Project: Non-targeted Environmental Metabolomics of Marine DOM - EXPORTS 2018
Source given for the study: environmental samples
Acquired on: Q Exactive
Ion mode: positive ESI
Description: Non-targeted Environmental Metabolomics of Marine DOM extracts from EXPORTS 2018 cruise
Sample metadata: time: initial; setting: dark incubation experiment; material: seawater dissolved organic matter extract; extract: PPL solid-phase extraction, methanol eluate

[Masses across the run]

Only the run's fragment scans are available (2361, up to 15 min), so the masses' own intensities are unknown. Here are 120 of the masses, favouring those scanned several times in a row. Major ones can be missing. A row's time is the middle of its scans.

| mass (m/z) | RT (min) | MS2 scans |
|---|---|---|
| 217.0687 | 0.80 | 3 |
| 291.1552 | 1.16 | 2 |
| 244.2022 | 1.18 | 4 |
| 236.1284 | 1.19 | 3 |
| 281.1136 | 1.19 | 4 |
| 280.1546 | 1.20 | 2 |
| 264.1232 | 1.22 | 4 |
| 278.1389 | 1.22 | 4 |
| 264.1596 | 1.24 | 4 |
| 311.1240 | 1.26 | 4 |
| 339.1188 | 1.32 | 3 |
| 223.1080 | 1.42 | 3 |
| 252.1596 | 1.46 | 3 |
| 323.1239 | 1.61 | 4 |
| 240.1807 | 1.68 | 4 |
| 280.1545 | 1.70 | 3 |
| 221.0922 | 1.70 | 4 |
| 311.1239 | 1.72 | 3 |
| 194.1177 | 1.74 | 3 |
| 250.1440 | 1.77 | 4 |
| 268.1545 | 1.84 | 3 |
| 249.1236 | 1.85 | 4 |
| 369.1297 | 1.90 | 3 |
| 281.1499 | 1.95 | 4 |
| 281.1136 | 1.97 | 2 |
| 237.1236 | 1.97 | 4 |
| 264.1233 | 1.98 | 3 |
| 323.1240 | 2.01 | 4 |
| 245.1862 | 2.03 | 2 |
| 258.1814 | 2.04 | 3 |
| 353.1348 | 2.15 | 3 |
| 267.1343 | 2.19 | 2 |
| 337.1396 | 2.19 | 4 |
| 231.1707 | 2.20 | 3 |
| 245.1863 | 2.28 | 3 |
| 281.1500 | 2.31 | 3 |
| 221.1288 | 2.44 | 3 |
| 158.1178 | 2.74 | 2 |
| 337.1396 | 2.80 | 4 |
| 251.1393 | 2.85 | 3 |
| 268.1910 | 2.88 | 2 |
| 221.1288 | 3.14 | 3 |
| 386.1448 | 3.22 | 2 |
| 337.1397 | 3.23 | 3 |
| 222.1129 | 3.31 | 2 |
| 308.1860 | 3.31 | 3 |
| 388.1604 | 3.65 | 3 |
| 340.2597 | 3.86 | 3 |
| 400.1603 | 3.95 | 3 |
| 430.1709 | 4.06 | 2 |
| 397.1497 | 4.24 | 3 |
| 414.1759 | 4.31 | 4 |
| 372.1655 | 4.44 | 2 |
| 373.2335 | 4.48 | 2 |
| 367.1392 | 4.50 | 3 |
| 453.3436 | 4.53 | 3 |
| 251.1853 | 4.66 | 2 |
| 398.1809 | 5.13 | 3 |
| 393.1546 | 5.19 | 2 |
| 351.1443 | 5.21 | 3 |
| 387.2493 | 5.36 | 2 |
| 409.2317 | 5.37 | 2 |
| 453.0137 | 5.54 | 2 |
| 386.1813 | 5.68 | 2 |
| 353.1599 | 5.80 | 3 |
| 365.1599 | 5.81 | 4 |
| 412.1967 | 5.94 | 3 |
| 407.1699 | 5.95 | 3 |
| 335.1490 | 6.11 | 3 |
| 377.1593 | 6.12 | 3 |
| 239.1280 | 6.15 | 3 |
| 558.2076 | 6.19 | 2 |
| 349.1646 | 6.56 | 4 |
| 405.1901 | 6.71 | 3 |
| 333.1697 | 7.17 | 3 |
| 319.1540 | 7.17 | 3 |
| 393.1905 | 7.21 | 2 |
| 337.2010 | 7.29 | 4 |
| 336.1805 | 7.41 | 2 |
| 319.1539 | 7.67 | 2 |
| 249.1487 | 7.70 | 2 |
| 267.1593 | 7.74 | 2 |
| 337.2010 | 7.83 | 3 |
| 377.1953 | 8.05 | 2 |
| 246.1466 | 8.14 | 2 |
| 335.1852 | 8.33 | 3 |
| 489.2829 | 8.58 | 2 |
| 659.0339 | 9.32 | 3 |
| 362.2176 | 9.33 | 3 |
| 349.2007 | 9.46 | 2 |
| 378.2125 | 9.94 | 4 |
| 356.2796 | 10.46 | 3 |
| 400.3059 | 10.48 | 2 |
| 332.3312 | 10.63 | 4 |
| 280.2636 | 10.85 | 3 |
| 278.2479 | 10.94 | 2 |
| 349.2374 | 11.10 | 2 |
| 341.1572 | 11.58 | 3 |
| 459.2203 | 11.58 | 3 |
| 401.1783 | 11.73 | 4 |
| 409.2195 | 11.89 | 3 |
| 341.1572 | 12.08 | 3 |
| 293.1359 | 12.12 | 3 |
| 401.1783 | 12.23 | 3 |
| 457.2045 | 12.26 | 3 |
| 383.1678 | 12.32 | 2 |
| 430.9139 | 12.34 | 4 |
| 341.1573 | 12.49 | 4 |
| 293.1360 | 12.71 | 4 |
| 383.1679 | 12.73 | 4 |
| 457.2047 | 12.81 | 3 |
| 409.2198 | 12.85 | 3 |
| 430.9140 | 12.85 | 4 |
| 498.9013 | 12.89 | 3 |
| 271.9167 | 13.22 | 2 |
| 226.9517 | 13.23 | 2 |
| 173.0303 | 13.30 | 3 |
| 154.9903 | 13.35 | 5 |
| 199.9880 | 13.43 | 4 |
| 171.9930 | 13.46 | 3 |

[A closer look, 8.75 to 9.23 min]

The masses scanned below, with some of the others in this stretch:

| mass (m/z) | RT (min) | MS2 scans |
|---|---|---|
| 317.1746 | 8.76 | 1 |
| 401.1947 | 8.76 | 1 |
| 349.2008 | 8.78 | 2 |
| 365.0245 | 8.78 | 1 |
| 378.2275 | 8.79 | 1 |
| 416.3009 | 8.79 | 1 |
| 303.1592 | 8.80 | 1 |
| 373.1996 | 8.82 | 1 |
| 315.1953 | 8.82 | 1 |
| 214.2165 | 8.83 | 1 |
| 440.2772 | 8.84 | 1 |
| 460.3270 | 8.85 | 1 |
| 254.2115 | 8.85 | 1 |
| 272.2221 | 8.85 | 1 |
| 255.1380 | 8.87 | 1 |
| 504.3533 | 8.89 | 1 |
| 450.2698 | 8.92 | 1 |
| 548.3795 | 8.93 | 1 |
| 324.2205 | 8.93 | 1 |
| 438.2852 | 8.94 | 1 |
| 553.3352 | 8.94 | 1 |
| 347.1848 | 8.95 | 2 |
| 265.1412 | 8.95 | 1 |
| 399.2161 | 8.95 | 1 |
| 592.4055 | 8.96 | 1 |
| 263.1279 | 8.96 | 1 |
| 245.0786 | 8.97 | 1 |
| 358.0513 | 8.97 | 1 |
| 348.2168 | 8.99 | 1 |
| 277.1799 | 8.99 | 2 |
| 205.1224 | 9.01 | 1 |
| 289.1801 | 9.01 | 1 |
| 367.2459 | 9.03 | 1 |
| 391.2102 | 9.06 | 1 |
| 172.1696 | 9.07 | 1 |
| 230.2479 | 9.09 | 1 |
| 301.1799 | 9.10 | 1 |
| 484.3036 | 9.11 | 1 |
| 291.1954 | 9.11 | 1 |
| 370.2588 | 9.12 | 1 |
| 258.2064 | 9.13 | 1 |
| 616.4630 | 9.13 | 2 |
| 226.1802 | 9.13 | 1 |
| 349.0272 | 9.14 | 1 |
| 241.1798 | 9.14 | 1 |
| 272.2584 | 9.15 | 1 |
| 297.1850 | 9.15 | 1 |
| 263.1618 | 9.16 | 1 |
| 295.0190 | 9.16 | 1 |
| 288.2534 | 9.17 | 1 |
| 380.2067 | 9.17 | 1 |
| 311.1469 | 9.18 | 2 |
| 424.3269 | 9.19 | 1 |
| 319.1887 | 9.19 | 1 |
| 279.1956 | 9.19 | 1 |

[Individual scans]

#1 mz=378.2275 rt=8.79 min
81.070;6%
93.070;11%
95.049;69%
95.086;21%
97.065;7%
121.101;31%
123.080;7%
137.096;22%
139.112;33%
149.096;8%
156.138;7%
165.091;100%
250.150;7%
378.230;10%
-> Ion formula C21H32NO5+; adduct and structure open. (p = 1.00).
Peaks:
- m/z 81.070 C6H9+
- m/z 93.070 C7H9+
- m/z 95.049 C6H7O+
- m/z 95.086 C7H11+
- m/z 97.065 C6H9O+
- m/z 121.101 C9H13+
- m/z 137.096 C9H13O+
- m/z 139.112 C9H15O+
- m/z 149.096 C10H13O+
- m/z 156.138 C9H18NO+
- m/z 165.091 C10H13O2+
- m/z 378.230 C21H32NO5+ (precursor)

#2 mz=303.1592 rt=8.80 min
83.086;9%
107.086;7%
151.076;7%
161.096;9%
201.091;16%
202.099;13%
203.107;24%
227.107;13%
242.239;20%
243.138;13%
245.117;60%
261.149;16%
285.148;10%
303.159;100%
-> Ion formula C18H23O4+; adduct and structure open. (p = 1.00).
Peaks:
- m/z 83.086 C6H11+
- m/z 107.086 C8H11+
- m/z 151.076 C9H11O2+
- m/z 161.096 C11H13O+
- m/z 201.091 C13H13O2+
- m/z 202.099 C13H14O2+•
- m/z 203.107 C13H15O2+
- m/z 227.107 C15H15O2+ (C3H8O2 lost)
- m/z 243.138 C16H19O2+ (C2H4O2 lost)
- m/z 245.117 C15H17O3+ (C3H6O lost)
- m/z 261.149 C16H21O3+ (C2H2O lost)
- m/z 285.148 C18H21O3+ (H2O lost)
- m/z 303.159 C18H23O4+ (precursor)

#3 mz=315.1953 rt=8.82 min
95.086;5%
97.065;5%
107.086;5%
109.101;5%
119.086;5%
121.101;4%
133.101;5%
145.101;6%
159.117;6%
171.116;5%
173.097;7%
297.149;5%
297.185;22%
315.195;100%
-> Ion formula C20H27O3+; adduct and structure open. (p = 1.00).
Candidates, with the chance of each:
- 16% 4-Oxoretinoic acid, CC(C=CC1=C(C)C(=O)CCC1(C)C)=CC=CC(C)=CC(=O)O as [M+H]+
- 3% xeniolide A, C=C1CC(O)C=C(C)CCC2C(=CC=CC(C)(C)O)C(=O)OCC12 as [M+H-H2O]+
- 81% not listed
Peaks:
- m/z 95.086 C7H11+
- m/z 97.065 C6H9O+
- m/z 107.086 C8H11+
- m/z 109.101 C8H13+
- m/z 119.086 C9H11+
- m/z 121.101 C9H13+
- m/z 133.101 C10H13+
- m/z 145.101 C11H13+
- m/z 159.117 C12H15+
- m/z 171.116 C13H15+
- m/z 173.097 C12H13O+
- m/z 297.185 C20H25O2+ (H2O lost)
- m/z 315.195 C20H27O3+ (precursor)

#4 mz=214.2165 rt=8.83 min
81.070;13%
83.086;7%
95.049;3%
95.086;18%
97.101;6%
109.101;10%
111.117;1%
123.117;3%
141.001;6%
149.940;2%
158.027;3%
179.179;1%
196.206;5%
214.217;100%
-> Ion formula C13H28NO+; adduct and structure open. (p = 1.00).
Peaks:
- m/z 81.070 C6H9+
- m/z 83.086 C6H11+
- m/z 95.086 C7H11+
- m/z 97.101 C7H13+
- m/z 109.101 C8H13+
- m/z 111.117 C8H15+
- m/z 196.206 C13H26N+ (H2O lost)
- m/z 214.217 C13H28NO+ (precursor)

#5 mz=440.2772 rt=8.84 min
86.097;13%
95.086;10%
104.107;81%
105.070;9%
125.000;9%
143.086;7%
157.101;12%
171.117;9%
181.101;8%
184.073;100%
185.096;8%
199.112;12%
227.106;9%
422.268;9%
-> Level 3: LPC 12:0 | C20H42NO7P | [M+H]+. The spectrum gives chain length, not branching or attachment site.
Peaks:
- m/z 86.097 C5H12N+
- m/z 95.086 C7H11+
- m/z 104.107 C5H14NO+
- m/z 105.070 C8H9+
- m/z 125.000 C2H6O4P+
- m/z 143.086 C11H11+
- m/z 157.101 C12H13+
- m/z 171.117 C13H15+
- m/z 181.101 C14H13+
- m/z 184.073 C5H15NO4P+
- m/z 185.096 C13H13O+
- m/z 199.112 C14H15O+
- m/z 227.106 C15H15O2+
- m/z 422.268 C20H41NO6P+ (H2O lost)

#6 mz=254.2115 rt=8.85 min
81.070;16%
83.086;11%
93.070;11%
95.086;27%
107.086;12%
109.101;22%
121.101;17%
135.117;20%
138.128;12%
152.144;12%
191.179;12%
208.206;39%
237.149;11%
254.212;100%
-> Ion formula C15H28NO2+; adduct and structure open. (p = 0.99).
Peaks:
- m/z 81.070 C6H9+
- m/z 83.086 C6H11+
- m/z 93.070 C7H9+
- m/z 95.086 C7H11+
- m/z 107.086 C8H11+
- m/z 109.101 C8H13+
- m/z 121.101 C9H13+
- m/z 135.117 C10H15+
- m/z 138.128 C9H16N+
- m/z 152.144 C10H18N+
- m/z 191.179 C14H23+ (CH5NO2 lost)
- m/z 208.206 C14H26N+ (CH2O2 lost)
- m/z 254.212 C15H28NO2+ (precursor)

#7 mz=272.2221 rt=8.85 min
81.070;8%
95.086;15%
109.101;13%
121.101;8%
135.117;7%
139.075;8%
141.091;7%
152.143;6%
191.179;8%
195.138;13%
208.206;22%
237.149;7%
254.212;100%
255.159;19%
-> Likely formula C15H29NO3 ([M+H]+, ion C15H30NO3+). (p = 0.94).
Candidates for C15H29NO3 [M+H]+, with the chance of each:
- 16% 15-amino-15-oxopentadecanoic acid, NC(=O)CCCCCCCCCCCCCC(=O)O (in silico)
- 84% not listed
Peaks:
- m/z 81.070 C6H9+
- m/z 95.086 C7H11+
- m/z 109.101 C8H13+
- m/z 121.101 C9H13+
- m/z 135.117 C10H15+
- m/z 139.075 C8H11O2+
- m/z 141.091 C8H13O2+
- m/z 152.143 C10H18N+
- m/z 191.179 C14H23+
- m/z 195.138 C12H19O2+
- m/z 208.206 C14H26N+ (CH2O2 + H2O lost)
- m/z 254.212 C15H28NO2+ (H2O lost)

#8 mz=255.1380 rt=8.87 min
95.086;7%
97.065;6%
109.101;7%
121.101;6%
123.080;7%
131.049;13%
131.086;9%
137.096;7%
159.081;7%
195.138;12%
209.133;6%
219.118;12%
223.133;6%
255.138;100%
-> Likely formula C17H18O2 ([M+H]+, ion C17H19O2+). (p = 0.90).
Peaks:
- m/z 95.086 C7H11+
- m/z 97.065 C6H9O+
- m/z 109.101 C8H13+
- m/z 121.101 C9H13+
- m/z 131.049 C9H7O+
- m/z 131.086 C10H11+
- m/z 137.096 C9H13O+
- m/z 159.081 C11H11O+ (C6H8O lost)
- m/z 209.133 C16H17+ (CH2O2 lost)
- m/z 255.138 C17H19O2+ (precursor)

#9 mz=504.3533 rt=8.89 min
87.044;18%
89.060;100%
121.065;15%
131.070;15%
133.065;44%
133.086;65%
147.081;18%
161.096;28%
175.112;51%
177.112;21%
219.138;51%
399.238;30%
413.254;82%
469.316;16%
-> Likely formula C26H46O8 ([M+NH4]+, ion C26H50NO8+). (p = 0.98).
Peaks:
- m/z 87.044 C4H7O2+
- m/z 89.060 C4H9O2+
- m/z 121.065 C8H9O+
- m/z 131.070 C6H11O3+
- m/z 133.065 C9H9O+
- m/z 133.086 C6H13O3+
- m/z 147.081 C10H11O+
- m/z 161.096 C11H13O+
- m/z 175.112 C12H15O+
- m/z 177.112 C8H17O4+
- m/z 219.138 C14H19O2+
- m/z 469.316 C26H45O7+ (H2O + NH3 lost)

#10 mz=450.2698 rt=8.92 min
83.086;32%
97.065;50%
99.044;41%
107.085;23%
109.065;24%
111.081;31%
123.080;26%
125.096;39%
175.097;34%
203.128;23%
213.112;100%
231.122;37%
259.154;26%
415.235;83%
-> Likely formula C21H36O9 ([M+NH4]+, ion C21H40NO9+). (p = 0.94).
Peaks:
- m/z 83.086 C6H11+
- m/z 97.065 C6H9O+
- m/z 99.044 C5H7O2+
- m/z 107.085 C8H11+
- m/z 109.065 C7H9O+
- m/z 111.081 C7H11O+
- m/z 125.096 C8H13O+
- m/z 175.097 C8H15O4+
- m/z 203.128 C10H19O4+
- m/z 213.112 C11H17O4+
- m/z 259.154 C13H23O5+

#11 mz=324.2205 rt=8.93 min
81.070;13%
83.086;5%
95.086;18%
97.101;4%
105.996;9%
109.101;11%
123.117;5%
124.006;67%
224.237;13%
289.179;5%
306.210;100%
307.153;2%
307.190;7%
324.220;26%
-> Likely formula C15H33NO4S ([M+H]+, ion C15H34NO4S+). (p = 0.97). Class: Organic sulfonic acids and derivatives.
Candidates for C15H33NO4S [M+H]+, with the chance of each:
- 13% CCCCCCCCCCCCC(O)C(N)CS(=O)(=O)O (in silico)
- 3% CC(C)CCCCCCCCCC(O)C(N)CS(=O)(=O)O (in silico)
- 84% not listed
Peaks:
- m/z 81.070 C6H9+
- m/z 83.086 C6H11+
- m/z 95.086 C7H11+
- m/z 97.101 C7H13+
- m/z 105.996 C2H4NO2S+
- m/z 109.101 C8H13+
- m/z 123.117 C9H15+
- m/z 124.006 C2H6NO3S+
- m/z 224.237 C15H30N+
- m/z 306.210 C15H32NO3S+ (H2O lost)
- m/z 324.220 C15H34NO4S+ (precursor)

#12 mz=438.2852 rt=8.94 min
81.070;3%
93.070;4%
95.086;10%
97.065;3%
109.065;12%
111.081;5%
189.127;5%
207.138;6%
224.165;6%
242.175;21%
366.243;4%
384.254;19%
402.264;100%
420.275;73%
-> Ion formula C24H40NO6+; adduct and structure open. (p = 1.00).
Peaks:
- m/z 95.086 C7H11+
- m/z 109.065 C7H9O+
- m/z 111.081 C7H11O+
- m/z 189.127 C13H17O+
- m/z 207.138 C13H19O2+
- m/z 224.165 C13H22NO2+
- m/z 242.175 C13H24NO3+
- m/z 366.243 C24H32NO2+
- m/z 384.254 C24H34NO3+ (3 H2O lost)
- m/z 402.264 C24H36NO4+ (2 H2O lost)
- m/z 420.275 C24H38NO5+ (H2O lost)

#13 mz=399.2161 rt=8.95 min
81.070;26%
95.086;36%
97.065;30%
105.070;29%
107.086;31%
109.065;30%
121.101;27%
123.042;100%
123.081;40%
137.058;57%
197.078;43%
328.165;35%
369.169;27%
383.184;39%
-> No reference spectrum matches. Formula: undetermined. Fragments with one fitting formula: 121.101 C9H13+, 109.065 C7H9O+, 107.086 C8H11+, 105.070 C8H9+, 97.065 C6H9O+, 95.086 C7H11+, 81.070 C6H9+.

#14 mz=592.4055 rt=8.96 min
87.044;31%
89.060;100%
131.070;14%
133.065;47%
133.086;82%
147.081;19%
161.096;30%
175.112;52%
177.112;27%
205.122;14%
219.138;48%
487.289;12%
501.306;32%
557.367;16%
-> Likely formula C30H54O10 ([M+NH4]+, ion C30H58NO10+). (p = 0.95).
Peaks:
- m/z 87.044 C4H7O2+
- m/z 89.060 C4H9O2+
- m/z 131.070 C6H11O3+
- m/z 133.065 C9H9O+
- m/z 133.086 C6H13O3+
- m/z 147.081 C10H11O+
- m/z 161.096 C11H13O+
- m/z 175.112 C12H15O+
- m/z 177.112 C8H17O4+
- m/z 205.122 C13H17O2+
- m/z 219.138 C14H19O2+

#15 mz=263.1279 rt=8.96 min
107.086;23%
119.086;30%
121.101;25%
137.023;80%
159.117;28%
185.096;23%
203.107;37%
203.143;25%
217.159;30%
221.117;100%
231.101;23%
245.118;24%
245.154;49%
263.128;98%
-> Ion formula C15H19O4+; adduct and structure open. (p = 1.00).
Peaks:
- m/z 107.086 C8H11+
- m/z 119.086 C9H11+
- m/z 121.101 C9H13+
- m/z 137.023 C7H5O3+
- m/z 159.117 C12H15+
- m/z 185.096 C13H13O+ (C2H6O3 lost)
- m/z 203.107 C13H15O2+ (C2H4O2 lost)
- m/z 221.117 C13H17O3+ (C2H2O lost)
- m/z 231.101 C14H15O3+ (CH4O lost)
- m/z 245.118 C15H17O3+ (H2O lost)
- m/z 263.128 C15H19O4+ (precursor)

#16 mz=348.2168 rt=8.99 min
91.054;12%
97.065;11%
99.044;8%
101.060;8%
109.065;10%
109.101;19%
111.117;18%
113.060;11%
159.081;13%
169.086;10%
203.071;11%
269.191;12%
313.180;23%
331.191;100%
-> Likely formula C20H26O4 ([M+NH4]+, ion C20H30NO4+). (p = 0.95).
Peaks:
- m/z 91.054 C7H7+
- m/z 97.065 C6H9O+
- m/z 99.044 C5H7O2+
- m/z 101.060 C5H9O2+
- m/z 109.065 C7H9O+
- m/z 109.101 C8H13+
- m/z 111.117 C8H15+
- m/z 113.060 C6H9O2+
- m/z 159.081 C11H11O+
- m/z 169.086 C9H13O3+
- m/z 203.071 C12H11O3+
- m/z 269.191 C19H25O+ (CH5NO3 lost)
- m/z 313.180 C20H25O3+ (H2O + NH3 lost)
- m/z 331.191 C20H27O4+ (NH3 lost)

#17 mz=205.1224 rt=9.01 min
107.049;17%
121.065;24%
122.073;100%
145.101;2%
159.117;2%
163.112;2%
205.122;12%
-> Ion formula C13H17O2+; adduct and structure open. (p = 1.00).
Peaks:
- m/z 107.049 C7H7O+ (C6H10O lost)
- m/z 121.065 C8H9O+ (C5H8O lost)
- m/z 122.073 C8H10O+•
- m/z 205.122 C13H17O2+ (precursor)

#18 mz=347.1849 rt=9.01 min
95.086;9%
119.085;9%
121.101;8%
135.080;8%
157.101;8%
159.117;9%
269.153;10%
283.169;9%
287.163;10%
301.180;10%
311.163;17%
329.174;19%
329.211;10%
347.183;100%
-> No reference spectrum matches. Formula: undetermined. Mass differences fit H2O to 329.174, 2 H2O to 311.163, CH2O2 to 301.180, C2H4O2 to 287.163. Fragments with one fitting formula: 159.117 C12H15+, 157.101 C12H13+, 135.080 C9H11O+, 121.101 C9H13+, 95.086 C7H11+.

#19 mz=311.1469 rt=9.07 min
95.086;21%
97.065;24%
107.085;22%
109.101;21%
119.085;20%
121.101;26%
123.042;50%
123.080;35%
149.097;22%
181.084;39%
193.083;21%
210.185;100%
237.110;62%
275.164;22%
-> Ion formula probably C14H24NaO6+. (p = 0.56).
Peaks:
- m/z 95.086 C7H11+
- m/z 97.065 C6H9O+
- m/z 107.085 C8H11+
- m/z 109.101 C8H13+
- m/z 119.085 C9H11+
- m/z 121.101 C9H13+
- m/z 123.042 C5H8NaO2+
- m/z 149.097 C10H13O+
- m/z 181.084 C8H14NaO3+
- m/z 193.083 C9H14NaO3+
- m/z 237.110 C11H18NaO4+ (C3H6O2 lost)

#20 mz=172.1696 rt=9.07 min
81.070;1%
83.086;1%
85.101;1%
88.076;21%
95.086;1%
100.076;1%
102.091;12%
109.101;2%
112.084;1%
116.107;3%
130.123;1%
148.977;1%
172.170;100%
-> Likely formula C10H21NO ([M+H]+, ion C10H22NO+). (p = 1.00).
Candidates for C10H21NO [M+H]+, with the chance of each:
- 20% Decanamide, CCCCCCCCCC(N)=O
- 80% not listed
Peaks:
- m/z 83.086 C6H11+ (C4H11NO lost)
- m/z 88.076 C4H10NO+ (C6H12 lost)
- m/z 95.086 C7H11+
- m/z 102.091 C5H12NO+ (C5H10 lost)
- m/z 109.101 C8H13+
- m/z 116.107 C6H14NO+ (C4H8 lost)
- m/z 172.170 C10H22NO+ (precursor)

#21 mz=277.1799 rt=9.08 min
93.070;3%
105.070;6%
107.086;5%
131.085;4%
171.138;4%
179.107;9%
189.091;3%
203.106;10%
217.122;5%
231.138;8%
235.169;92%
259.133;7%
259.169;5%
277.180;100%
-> Ion formula C17H25O3+; adduct and structure open. (p = 0.99).
Peaks:
- m/z 105.070 C8H9+
- m/z 107.086 C8H11+
- m/z 131.085 C10H11+
- m/z 179.107 C11H15O2+ (C6H10O lost)
- m/z 203.106 C13H15O2+ (C4H10O lost)
- m/z 217.122 C14H17O2+ (C3H8O lost)
- m/z 231.138 C15H19O2+ (C2H6O lost)
- m/z 235.169 C15H23O2+ (C2H2O lost)
- m/z 259.169 C17H23O2+ (H2O lost)
- m/z 277.180 C17H25O3+ (precursor)

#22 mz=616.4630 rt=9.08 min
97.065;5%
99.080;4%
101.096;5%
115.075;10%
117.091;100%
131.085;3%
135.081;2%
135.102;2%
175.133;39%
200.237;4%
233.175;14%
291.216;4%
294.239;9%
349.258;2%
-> [M+NH4]+ of C30H62O11: PPG (10), CC(O)COC(C)COC(C)COC(C)COC(C)COC(C)COC(C)COC(C)COC(C)COC(C)CO, or an isomer much like it. (p = 0.92). Class: Organooxygen compounds.
Candidates for C30H62O11 [M+NH4]+, with the chance of each:
- 47% PPG (10), CC(O)COC(C)COC(C)COC(C)COC(C)COC(C)COC(C)COC(C)COC(C)COC(C)CO
- 10% CC(O)COC(C)COC(C)COC(C)COC(C)COCC(C)OCC(C)OCC(C)OCC(C)OCC(C)O
- 43% not listed
Peaks:
- m/z 97.065 C6H9O+
- m/z 99.080 C6H11O+
- m/z 101.096 C6H13O+
- m/z 115.075 C6H11O2+
- m/z 117.091 C6H13O2+
- m/z 175.133 C9H19O3+
- m/z 200.237 C13H30N+
- m/z 233.175 C12H25O4+

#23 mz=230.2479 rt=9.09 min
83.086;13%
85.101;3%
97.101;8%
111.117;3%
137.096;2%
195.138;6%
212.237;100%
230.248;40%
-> Likely formula C14H31NO ([M+H]+, ion C14H32NO+). (p = 0.98).
Peaks:
- m/z 83.086 C6H11+
- m/z 97.101 C7H13+
- m/z 212.237 C14H30N+ (H2O lost)
- m/z 230.248 C14H32NO+ (precursor)

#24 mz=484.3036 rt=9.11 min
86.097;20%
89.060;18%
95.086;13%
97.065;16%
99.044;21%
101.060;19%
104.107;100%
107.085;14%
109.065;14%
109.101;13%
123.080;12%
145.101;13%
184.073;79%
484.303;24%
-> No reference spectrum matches. Ranked ion formulas (unconfirmed): C22H47NO8P+, score 0.83. If right, neutral C22H46NO8P, [M+H]+. If C22H47NO8P+: assigned ions: 184.073 C5H15NO4P+, 145.101 C11H13+, 109.101 C8H13+, 109.065 C7H9O+, 107.085 C8H11+, 104.107 C5H14NO+, 101.060 C5H9O2+, 99.044 C5H7O2+, 97.065 C6H9O+, 95.086 C7H11+, 89.060 C4H9O2+, 86.097 C5H12N+.

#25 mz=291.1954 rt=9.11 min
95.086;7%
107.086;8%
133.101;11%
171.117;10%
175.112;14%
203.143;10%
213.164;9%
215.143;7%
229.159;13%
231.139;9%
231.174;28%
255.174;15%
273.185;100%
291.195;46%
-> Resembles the [M+H]+ spectrum of androstanedione (CC12CCC3C(CCC4CC(=O)CCC43C)C1CCC2=O, m/z 289.2162); the precursor differs by +O -CH2. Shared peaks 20, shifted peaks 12. Formula C18H26O3, [M+H]+. The link is tentative.
Peaks:
- m/z 95.086 C7H11+
- m/z 107.086 C8H11+
- m/z 133.101 C10H13+
- m/z 171.117 C13H15+
- m/z 175.112 C12H15O+
- m/z 203.143 C14H19O+ (C4H8O2 lost)
- m/z 213.164 C16H21+ (C2H6O3 lost)
- m/z 215.143 C15H19O+ (C3H8O2 lost)
- m/z 229.159 C16H21O+ (C2H6O2 lost)
- m/z 231.174 C16H23O+ (C2H4O2 lost)
- m/z 255.174 C18H23O+ (2 H2O lost)
- m/z 273.185 C18H25O2+ (H2O lost)
- m/z 291.195 C18H27O3+ (precursor)

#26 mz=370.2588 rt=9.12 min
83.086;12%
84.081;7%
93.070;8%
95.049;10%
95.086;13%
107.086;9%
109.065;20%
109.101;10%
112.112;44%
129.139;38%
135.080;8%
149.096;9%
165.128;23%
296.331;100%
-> Ion formula probably C20H36NO5+. This ion alone may not settle the call.

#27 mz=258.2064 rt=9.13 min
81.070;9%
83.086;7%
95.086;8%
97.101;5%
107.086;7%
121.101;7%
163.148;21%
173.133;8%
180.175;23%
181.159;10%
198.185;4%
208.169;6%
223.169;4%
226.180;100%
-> Ion formula C14H28NO3+; adduct and structure open. (p = 1.00). Class: Fatty Acyls.
Peaks:
- m/z 81.070 C6H9+
- m/z 83.086 C6H11+
- m/z 95.086 C7H11+
- m/z 97.101 C7H13+
- m/z 107.086 C8H11+
- m/z 121.101 C9H13+
- m/z 163.148 C12H19+
- m/z 173.133 C13H17+
- m/z 180.175 C12H22N+ (C2H6O3 lost)
- m/z 181.159 C12H21O+ (C2H7NO2 lost)
- m/z 198.185 C12H24NO+ (C2H4O2 lost)
- m/z 208.169 C13H22NO+
- m/z 223.169 C14H23O2+ (H2O + NH3 lost)
- m/z 226.180 C13H24NO2+ (CH4O lost)

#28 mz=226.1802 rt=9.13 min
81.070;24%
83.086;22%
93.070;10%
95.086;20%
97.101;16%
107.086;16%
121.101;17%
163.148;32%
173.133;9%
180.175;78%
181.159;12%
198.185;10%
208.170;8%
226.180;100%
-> Level 3: related to the [M+H-H2O]+ ion of Brassylic acid, O=C(O)CCCCCCCCCCCC(=O)O, with +HN -O (-0.9840 Da). (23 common, 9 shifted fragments) Ion formula C13H24NO2+. Most simply O replaced by NH (such as acid to amide), position undetermined. Treat the relationship as a lead only.
Peaks:
- m/z 81.070 C6H9+
- m/z 83.086 C6H11+
- m/z 93.070 C7H9+
- m/z 95.086 C7H11+
- m/z 97.101 C7H13+
- m/z 107.086 C8H11+
- m/z 121.101 C9H13+
- m/z 163.148 C12H19+ (CH5NO2 lost)
- m/z 173.133 C13H17+ (2 H2O + NH3 lost)
- m/z 180.175 C12H22N+ (CH2O2 lost)
- m/z 181.159 C12H21O+ (CH3NO lost)
- m/z 208.170 C13H22NO+ (H2O lost)
- m/z 226.180 C13H24NO2+ (precursor)

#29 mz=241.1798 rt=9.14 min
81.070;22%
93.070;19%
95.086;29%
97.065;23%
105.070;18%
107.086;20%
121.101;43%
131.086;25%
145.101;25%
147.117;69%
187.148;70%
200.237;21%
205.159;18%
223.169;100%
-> Tentatively the lipid FA 14:2;O (C14H24O3, [M+H]+). (p = 0.51).
Peaks:
- m/z 81.070 C6H9+
- m/z 93.070 C7H9+
- m/z 95.086 C7H11+
- m/z 97.065 C6H9O+
- m/z 105.070 C8H9+
- m/z 107.086 C8H11+
- m/z 121.101 C9H13+
- m/z 131.086 C10H11+
- m/z 145.101 C11H13+
- m/z 147.117 C11H15+
- m/z 187.148 C14H19+ (3 H2O lost)
- m/z 205.159 C14H21O+ (2 H2O lost)
- m/z 223.169 C14H23O2+ (H2O lost)

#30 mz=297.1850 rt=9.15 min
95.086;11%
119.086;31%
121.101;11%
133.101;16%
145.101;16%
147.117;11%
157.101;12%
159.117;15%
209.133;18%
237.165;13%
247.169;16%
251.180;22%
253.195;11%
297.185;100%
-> Ion formula C20H25O2+; adduct and structure open. (p = 1.00).
Peaks:
- m/z 95.086 C7H11+
- m/z 119.086 C9H11+
- m/z 121.101 C9H13+
- m/z 133.101 C10H13+
- m/z 145.101 C11H13+
- m/z 147.117 C11H15+
- m/z 157.101 C12H13+
- m/z 159.117 C12H15+
- m/z 209.133 C16H17+ (C4H8O2 lost)
- m/z 247.169 C16H23O2+ (C4H2 lost)
- m/z 251.180 C19H23+ (CH2O2 lost)
- m/z 253.195 C19H25+ (CO2 lost)
- m/z 297.185 C20H25O2+ (precursor)

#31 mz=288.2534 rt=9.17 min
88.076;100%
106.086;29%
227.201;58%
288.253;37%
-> [M+H]+, C16H33NO3, C(O)CN(CCO)C(=O)CCCCCCCCCCC, Lauryl diethanolamide [level 2] Chain isomers are possible. (Fatty Acyls).
Peaks:
- m/z 88.076 C4H10NO+
- m/z 106.086 C4H12NO2+
- m/z 227.201 C14H27O2+ (C2H7NO lost)
- m/z 288.253 C16H34NO3+ (precursor)

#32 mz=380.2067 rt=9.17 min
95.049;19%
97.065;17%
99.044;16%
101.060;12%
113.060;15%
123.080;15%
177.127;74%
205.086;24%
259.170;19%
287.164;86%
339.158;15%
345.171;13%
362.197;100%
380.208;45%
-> Ion formula C20H30NO6+; adduct and structure open. (p = 1.00).
Peaks:
- m/z 95.049 C6H7O+
- m/z 97.065 C6H9O+
- m/z 99.044 C5H7O2+
- m/z 101.060 C5H9O2+
- m/z 113.060 C6H9O2+
- m/z 177.127 C12H17O+
- m/z 205.086 C12H13O3+
- m/z 259.170 C17H23O2+
- m/z 287.164 C18H23O3+ (C2H7NO3 lost)
- m/z 362.197 C20H28NO5+ (H2O lost)
- m/z 380.208 C20H30NO6+ (precursor)

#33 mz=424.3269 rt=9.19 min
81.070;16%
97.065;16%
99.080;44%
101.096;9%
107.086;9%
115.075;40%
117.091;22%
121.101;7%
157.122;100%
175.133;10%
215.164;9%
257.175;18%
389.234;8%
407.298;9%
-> Likely formula C21H42O7 ([M+NH4]+, ion C21H46NO7+). (p = 0.95). Class: Organooxygen compounds.
Candidates for C21H42O7 [M+NH4]+, with the chance of each:
- 41% C=CCOCC(C)OCC(C)OCC(C)OCC(C)OCC(C)OCC(C)O
- 59% not listed
Peaks:
- m/z 81.070 C6H9+
- m/z 97.065 C6H9O+
- m/z 99.080 C6H11O+
- m/z 101.096 C6H13O+
- m/z 107.086 C8H11+
- m/z 115.075 C6H11O2+
- m/z 117.091 C6H13O2+
- m/z 121.101 C9H13+
- m/z 157.122 C9H17O2+
- m/z 175.133 C9H19O3+
- m/z 215.164 C12H23O3+

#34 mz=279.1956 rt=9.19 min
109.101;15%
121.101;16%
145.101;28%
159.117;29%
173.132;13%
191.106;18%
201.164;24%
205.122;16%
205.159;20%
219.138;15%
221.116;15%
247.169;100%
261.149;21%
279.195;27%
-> Ion formula C17H27O3+; adduct and structure open. (p = 1.00).
Peaks:
- m/z 109.101 C8H13+
- m/z 121.101 C9H13+
- m/z 145.101 C11H13+
- m/z 159.117 C12H15+
- m/z 173.132 C13H17+
- m/z 191.106 C12H15O2+ (C5H12O lost)
- m/z 201.164 C15H21+ (C2H6O3 lost)
- m/z 205.122 C13H17O2+ (C4H10O lost)
- m/z 205.159 C14H21O+ (C3H6O2 lost)
- m/z 219.138 C14H19O2+ (C3H8O lost)
- m/z 247.169 C16H23O2+ (CH4O lost)
- m/z 279.195 C17H27O3+ (precursor)

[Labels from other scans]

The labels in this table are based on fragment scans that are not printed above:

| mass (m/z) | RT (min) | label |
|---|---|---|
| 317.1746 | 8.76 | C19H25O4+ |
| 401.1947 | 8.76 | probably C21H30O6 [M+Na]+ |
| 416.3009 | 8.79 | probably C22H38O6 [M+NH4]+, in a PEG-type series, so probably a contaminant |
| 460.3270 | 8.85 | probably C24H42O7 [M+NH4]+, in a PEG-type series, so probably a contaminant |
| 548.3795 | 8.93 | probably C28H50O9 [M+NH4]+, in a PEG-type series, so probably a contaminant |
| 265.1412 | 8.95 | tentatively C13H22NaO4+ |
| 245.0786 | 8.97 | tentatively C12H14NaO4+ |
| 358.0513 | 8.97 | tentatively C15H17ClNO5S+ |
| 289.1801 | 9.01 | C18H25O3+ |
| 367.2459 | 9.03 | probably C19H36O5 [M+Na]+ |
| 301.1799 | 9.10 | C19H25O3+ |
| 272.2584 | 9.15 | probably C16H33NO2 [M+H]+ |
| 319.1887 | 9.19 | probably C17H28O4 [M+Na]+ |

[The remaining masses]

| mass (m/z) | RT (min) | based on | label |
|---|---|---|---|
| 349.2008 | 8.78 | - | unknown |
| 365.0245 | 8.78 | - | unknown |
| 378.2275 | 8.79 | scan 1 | C21H32NO5+ |
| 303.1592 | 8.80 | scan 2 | C18H23O4+ |
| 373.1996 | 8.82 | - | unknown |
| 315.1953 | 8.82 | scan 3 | C20H27O3+ |
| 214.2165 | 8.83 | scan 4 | C13H28NO+ |
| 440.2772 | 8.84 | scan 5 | LPC 12:0, C20H42NO7P [M+H]+ |
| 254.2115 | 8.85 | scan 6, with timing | probably [M+H-H2O]+ of the molecule that gives 272.2221 (C15H29NO3) |
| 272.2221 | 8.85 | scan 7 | probably C15H29NO3 [M+H]+ |
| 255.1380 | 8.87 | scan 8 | probably C17H18O2 [M+H]+ |
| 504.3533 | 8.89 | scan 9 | probably C26H46O8 [M+NH4]+, in a PEG-type series, so probably a contaminant |
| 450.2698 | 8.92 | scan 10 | probably C21H36O9 [M+NH4]+ |
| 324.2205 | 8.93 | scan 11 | probably C15H33NO4S [M+H]+ |
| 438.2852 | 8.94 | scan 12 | C24H40NO6+ |
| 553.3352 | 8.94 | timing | probably [M+Na]+ of the molecule that gives 548.3795 (C28H50O9), in a PEG-type series, so probably a contaminant |
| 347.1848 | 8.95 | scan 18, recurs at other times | unknown (perhaps background, or a peak's tail) |
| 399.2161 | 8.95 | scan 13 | unknown |
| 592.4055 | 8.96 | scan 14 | probably C30H54O10 [M+NH4]+, in a PEG-type series, so probably a contaminant |
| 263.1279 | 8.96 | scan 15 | C15H19O4+ |
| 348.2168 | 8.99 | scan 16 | probably C20H26O4 [M+NH4]+ |
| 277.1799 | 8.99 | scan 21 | C17H25O3+ |
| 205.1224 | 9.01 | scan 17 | C13H17O2+ |
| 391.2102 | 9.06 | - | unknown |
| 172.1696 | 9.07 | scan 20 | probably C10H21NO [M+H]+ |
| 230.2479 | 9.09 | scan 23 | probably C14H31NO [M+H]+ |
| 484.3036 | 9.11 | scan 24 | unknown |
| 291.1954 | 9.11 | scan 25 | probably C18H26O3 [M+H]+ |
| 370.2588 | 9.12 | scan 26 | tentatively C20H36NO5+ |
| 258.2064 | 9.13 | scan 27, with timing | probably [M+NH4]+ of the molecule that gives 241.1798 (tentatively FA 14:2;O) |
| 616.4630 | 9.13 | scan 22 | PPG (10) or an isomer, C30H62O11 [M+NH4]+, usually a lab contaminant |
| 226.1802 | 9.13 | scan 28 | C13H24NO2+ |
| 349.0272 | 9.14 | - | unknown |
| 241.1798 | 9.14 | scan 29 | tentatively FA 14:2;O, C14H24O3 [M+H]+ |
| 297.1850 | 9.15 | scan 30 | C20H25O2+ |
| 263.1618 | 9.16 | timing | probably [M+Na]+ of the molecule that gives 241.1798 (tentatively FA 14:2;O) |
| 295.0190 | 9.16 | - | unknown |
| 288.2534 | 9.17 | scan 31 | putatively Lauryl diethanolamide or an isomer, C16H33NO3 [M+H]+, usually a lab contaminant |
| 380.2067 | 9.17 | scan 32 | C20H30NO6+ |
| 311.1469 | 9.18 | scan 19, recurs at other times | tentatively C14H24NaO6+ (perhaps background, or a peak's tail) |
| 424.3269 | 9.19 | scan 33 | probably C21H42O7 [M+NH4]+ |
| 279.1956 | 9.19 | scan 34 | C17H27O3+ |

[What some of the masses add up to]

- At 8.85 min, 2 masses probably come from one molecule, C15H29NO3: 272.2221 [M+H]+ and 254.2115 [M+H-H2O]+.
- At 8.93 min, 2 masses probably come from one molecule, C28H50O9, in a PEG-type series, so probably a contaminant: 548.3795 [M+NH4]+ and 553.3352 [M+Na]+.
- At 9.14 min, 3 masses probably come from one molecule, tentatively FA 14:2;O (C14H24O3): 241.1798 [M+H]+, 263.1618 [M+Na]+ and 258.2064 [M+NH4]+.